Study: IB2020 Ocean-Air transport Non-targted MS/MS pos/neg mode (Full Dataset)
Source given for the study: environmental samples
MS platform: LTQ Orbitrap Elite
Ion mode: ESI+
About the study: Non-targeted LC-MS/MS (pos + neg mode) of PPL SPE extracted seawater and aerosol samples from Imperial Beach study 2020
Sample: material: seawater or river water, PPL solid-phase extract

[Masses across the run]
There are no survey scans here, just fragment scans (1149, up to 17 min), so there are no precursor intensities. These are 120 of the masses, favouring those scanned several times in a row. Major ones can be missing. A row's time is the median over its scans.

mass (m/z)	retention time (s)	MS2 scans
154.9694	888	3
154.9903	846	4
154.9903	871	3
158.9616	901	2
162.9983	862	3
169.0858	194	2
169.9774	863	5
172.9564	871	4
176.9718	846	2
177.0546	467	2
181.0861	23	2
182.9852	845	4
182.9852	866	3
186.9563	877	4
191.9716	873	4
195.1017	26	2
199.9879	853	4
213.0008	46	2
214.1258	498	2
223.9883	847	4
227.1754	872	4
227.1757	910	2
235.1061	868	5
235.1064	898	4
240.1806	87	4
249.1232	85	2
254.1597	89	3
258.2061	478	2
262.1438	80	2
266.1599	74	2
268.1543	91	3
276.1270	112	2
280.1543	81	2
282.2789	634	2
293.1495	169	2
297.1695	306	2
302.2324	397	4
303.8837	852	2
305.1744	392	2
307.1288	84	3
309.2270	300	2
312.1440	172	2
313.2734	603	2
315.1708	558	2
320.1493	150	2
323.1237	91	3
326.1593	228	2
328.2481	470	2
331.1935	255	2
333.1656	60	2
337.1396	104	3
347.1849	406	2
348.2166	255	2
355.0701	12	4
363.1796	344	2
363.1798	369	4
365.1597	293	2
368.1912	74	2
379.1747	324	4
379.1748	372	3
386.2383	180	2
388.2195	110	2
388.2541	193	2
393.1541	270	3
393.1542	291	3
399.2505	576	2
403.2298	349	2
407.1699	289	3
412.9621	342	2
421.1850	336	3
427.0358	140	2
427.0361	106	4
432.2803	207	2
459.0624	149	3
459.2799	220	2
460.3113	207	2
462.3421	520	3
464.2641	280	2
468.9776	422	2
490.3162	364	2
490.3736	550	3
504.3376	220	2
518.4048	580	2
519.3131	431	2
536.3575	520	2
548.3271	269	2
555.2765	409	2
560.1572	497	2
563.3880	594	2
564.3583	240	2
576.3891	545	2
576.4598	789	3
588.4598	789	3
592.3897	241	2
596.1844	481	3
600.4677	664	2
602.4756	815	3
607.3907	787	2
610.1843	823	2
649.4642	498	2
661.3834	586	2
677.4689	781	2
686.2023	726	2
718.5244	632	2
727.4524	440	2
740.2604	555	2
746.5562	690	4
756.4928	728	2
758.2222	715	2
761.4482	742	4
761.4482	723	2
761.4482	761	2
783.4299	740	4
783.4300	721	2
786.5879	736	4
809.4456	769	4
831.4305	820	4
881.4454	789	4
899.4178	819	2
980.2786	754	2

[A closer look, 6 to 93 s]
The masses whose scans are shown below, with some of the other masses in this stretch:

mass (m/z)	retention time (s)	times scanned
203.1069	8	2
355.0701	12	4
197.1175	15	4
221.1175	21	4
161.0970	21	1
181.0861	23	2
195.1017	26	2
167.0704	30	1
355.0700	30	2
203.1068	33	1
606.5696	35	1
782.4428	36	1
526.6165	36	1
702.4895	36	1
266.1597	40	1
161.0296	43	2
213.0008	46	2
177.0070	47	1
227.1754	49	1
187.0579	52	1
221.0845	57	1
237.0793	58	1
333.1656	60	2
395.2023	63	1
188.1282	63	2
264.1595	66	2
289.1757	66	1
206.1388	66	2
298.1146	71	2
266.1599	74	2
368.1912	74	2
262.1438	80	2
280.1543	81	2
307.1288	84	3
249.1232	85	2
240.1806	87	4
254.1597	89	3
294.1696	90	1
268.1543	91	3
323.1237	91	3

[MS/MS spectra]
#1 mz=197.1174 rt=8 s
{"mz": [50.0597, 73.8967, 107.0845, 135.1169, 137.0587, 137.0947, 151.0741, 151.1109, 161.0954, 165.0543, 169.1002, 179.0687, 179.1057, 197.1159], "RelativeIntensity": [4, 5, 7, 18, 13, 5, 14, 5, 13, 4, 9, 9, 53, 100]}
Mass differences fit H2O to 179.1057, 2 H2O to 161.0954, C2H6O to 151.0741, C2H4O2 to 137.0947. Likely Loliolide, CC1(C)CC(O)CC2(C)OC(=O)C=C12 or a close isomer (C11H16O3, [M+H]+). Class: Benzofurans.
Structure candidates for C11H16O3 [M+H]+, most likely first: Loliolide, CC1(C)CC(O)CC2(C)OC(=O)C=C12: 0.42; none of these: 0.58

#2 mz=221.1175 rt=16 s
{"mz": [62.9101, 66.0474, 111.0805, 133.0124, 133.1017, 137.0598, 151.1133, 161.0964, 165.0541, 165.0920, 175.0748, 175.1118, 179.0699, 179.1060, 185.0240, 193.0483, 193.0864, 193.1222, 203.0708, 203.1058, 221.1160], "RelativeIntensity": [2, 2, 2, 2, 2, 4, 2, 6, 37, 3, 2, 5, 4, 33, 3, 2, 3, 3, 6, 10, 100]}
Mass differences fit H2O to 203.1058, C2H2O to 179.1060, C4H8 to 165.0541, C2H4O2 to 161.0964. Likely formula C13H16O3 ([M+H]+, ion C13H17O3+).

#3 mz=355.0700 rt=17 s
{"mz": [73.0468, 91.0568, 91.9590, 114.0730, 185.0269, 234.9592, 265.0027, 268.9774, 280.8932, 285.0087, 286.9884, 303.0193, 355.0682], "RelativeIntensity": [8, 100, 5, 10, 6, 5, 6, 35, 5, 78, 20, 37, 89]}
Reads as siloxane background ion. A better scan would help confirm this.

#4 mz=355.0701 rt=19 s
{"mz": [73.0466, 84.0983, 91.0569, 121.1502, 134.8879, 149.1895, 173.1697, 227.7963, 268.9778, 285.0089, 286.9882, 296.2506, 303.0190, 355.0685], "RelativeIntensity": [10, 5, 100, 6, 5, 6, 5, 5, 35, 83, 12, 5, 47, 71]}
Reads as siloxane background ion.

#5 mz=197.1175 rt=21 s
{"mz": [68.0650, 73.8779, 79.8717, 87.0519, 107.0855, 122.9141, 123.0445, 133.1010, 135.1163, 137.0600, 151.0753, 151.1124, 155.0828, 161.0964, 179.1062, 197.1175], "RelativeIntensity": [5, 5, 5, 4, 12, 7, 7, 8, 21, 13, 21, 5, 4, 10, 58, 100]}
Mass differences fit H2O to 179.1062, 2 H2O to 161.0964, C2H6O to 151.0753, CH2O2 + H2O to 133.1010. Likely Loliolide, CC1(C)CC(O)CC2(C)OC(=O)C=C12 (C11H16O3, [M+H]+). A better scan would help confirm this.
Structure candidates for C11H16O3 [M+H]+, most likely first: Loliolide, CC1(C)CC(O)CC2(C)OC(=O)C=C12: 0.82; none of these: 0.18

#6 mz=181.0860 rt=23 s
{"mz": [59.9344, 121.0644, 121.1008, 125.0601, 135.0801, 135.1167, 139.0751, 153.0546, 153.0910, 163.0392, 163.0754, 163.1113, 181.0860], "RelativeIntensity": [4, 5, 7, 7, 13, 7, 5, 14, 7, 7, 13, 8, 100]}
Mass differences fit H2O to 163.0754, CO to 153.0910, C2H4 to 153.0546, CH2O2 to 135.0801. Likely formula C10H12O3 ([M+H]+, ion C10H13O3+).

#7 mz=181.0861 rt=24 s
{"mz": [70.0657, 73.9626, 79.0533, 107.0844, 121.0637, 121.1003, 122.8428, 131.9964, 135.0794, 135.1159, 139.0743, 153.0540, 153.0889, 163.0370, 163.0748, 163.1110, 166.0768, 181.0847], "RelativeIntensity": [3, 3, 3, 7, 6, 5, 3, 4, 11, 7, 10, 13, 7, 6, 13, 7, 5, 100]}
Mass differences fit H2O to 163.0748, C2H4 to 153.0540, C2H2O to 139.0743, CH2O2 to 135.0794. Fragments with one fitting formula: 153.0540 C8H9O3+, 135.0794 C9H11O+, 121.1003 C9H13+. No formula scored well. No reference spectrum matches.

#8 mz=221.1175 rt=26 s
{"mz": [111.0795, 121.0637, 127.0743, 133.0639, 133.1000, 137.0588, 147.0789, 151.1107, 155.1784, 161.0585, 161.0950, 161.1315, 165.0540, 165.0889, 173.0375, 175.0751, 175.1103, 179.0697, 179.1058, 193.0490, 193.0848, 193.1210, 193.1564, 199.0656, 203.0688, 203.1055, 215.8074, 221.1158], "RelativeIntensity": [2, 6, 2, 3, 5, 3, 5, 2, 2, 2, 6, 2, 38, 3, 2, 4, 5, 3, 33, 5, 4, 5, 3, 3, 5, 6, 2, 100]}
Mass differences fit H2O to 203.1055, C2H2O to 179.1058, C4H8 to 165.0540, C2H4O2 to 161.0950. Fragments: 203.1055 C13H15O2+, 179.1058 C11H15O2+, 165.0540 C9H9O3+, 121.0637 C8H9O+. Likely formula C13H16O3 ([M+H]+, ion C13H17O3+).

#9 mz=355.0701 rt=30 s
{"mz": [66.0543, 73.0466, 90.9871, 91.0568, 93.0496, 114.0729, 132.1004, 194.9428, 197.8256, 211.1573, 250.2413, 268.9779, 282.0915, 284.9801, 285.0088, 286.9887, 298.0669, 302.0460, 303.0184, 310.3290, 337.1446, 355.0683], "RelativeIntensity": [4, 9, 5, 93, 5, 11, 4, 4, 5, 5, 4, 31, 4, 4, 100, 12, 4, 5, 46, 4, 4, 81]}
Reads as siloxane background ion. A better scan would help confirm this.

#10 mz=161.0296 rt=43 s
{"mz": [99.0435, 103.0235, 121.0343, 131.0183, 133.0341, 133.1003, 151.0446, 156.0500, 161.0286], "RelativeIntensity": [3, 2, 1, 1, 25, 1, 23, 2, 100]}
Probably not a sample metabolite as such: magnesium adduct ion, MgC4H9O5+. A better scan would help confirm this.

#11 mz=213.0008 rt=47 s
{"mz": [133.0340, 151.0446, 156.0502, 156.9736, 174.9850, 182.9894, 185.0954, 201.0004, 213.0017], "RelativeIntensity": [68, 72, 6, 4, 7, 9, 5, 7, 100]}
Mass differences fit CH2O to 182.9894, HPO3 to 133.0340. No formula scored well. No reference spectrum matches.

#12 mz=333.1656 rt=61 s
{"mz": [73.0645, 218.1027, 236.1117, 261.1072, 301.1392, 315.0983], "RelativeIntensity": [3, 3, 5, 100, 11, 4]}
Mass differences fit CH4O to 301.1392. Assigned product ions: 301.1392 C13H21N2O6+, 261.1072 C10H17N2O6+, 236.1117 C9H18NO6+. Ion formula probably C14H25N2O7+.

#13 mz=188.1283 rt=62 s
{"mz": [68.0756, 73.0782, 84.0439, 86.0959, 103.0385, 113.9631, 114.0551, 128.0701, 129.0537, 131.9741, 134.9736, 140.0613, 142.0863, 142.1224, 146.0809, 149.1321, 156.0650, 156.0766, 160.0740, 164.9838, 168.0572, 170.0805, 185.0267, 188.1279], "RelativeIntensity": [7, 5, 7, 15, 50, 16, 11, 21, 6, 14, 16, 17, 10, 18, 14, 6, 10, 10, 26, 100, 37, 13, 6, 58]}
Mass differences fit C3H6 to 146.0809, CH2O2 to 142.1224, C2H6O to 142.0863. Ion formula probably C9H18NO3+.

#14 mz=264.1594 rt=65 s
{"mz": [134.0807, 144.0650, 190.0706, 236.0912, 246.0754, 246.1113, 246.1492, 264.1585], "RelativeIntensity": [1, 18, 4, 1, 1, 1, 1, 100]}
The ion is C15H22NO3+. A better scan would help confirm this.

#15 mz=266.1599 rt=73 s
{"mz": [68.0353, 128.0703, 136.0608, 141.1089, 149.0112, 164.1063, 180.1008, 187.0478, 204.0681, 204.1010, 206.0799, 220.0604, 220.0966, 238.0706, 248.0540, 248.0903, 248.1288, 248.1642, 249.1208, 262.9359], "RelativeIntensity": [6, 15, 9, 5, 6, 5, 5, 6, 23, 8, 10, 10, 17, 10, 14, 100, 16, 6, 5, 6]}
Ion formula probably C11H24NO6+. Another ion of the same compound would help confirm this.

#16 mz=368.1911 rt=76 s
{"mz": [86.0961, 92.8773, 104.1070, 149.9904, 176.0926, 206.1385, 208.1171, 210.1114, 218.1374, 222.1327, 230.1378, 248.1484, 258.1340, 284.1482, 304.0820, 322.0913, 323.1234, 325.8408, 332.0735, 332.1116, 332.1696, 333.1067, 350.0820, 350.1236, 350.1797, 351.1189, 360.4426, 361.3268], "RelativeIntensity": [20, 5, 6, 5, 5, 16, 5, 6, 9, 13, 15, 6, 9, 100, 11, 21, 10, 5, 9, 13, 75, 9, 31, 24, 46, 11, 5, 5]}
Mass differences fit H2O to 350.1797, 2 H2O to 332.1696, C6H10O4 to 222.1327, C6H10O5 to 206.1385. Likely formula C15H29NO9 ([M+H]+, ion C15H30NO9+).

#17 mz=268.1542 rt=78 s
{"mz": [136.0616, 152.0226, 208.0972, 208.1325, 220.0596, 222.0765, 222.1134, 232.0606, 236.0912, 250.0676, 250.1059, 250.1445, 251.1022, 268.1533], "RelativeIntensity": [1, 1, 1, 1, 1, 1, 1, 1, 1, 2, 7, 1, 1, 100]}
Mass differences fit C2H4O2 to 208.1325. Ion formula probably C14H22NO4+. Another ion of the same compound would help confirm this.

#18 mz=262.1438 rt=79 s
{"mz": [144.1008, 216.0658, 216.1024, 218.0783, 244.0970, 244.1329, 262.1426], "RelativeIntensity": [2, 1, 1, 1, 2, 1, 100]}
Mass differences fit H2O to 244.1329, C2H6O to 216.1024. Assigned product ions: 244.1329 C15H18NO2+, 144.1008 C7H14NO2+. Ion formula probably C15H20NO3+.

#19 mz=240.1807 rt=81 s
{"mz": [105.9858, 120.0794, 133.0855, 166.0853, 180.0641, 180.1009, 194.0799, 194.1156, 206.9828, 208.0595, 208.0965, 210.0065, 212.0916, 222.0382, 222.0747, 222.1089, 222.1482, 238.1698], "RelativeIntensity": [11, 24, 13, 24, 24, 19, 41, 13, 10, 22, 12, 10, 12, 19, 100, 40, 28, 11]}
Ion formula probably C10H26NO5+. A better scan would help confirm this.

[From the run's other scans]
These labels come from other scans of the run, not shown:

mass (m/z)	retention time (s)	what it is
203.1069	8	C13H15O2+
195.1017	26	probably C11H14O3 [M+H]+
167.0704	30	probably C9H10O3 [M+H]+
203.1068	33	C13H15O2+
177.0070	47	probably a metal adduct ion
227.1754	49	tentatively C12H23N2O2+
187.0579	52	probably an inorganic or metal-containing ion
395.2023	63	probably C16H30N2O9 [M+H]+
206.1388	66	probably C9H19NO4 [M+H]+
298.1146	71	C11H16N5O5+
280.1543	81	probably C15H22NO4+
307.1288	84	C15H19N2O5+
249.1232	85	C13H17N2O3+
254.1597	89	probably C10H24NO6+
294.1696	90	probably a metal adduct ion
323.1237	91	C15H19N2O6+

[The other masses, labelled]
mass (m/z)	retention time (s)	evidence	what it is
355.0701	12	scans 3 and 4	probably a siloxane background ion
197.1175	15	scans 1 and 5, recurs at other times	likely Loliolide or an isomer, C11H16O3 [M+H]+ (perhaps background, or a peak's tail)
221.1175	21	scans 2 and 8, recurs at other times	probably C13H16O3 [M+H]+ (perhaps background, or a peak's tail)
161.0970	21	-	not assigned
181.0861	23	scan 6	probably C10H12O3 [M+H]+
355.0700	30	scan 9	probably a siloxane background ion
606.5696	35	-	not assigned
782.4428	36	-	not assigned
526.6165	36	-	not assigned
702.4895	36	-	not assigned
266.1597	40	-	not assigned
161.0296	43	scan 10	probably a magnesium adduct ion
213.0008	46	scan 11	not assigned
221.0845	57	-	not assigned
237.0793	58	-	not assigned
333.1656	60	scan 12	tentatively C14H25N2O7+
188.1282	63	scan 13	tentatively C9H18NO3+
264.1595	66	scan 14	probably C15H22NO3+
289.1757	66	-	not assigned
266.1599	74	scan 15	tentatively C11H24NO6+
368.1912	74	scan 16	probably C15H29NO9 [M+H]+
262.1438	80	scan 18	tentatively C15H20NO3+
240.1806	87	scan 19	tentatively C10H26NO5+
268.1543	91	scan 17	tentatively C14H22NO4+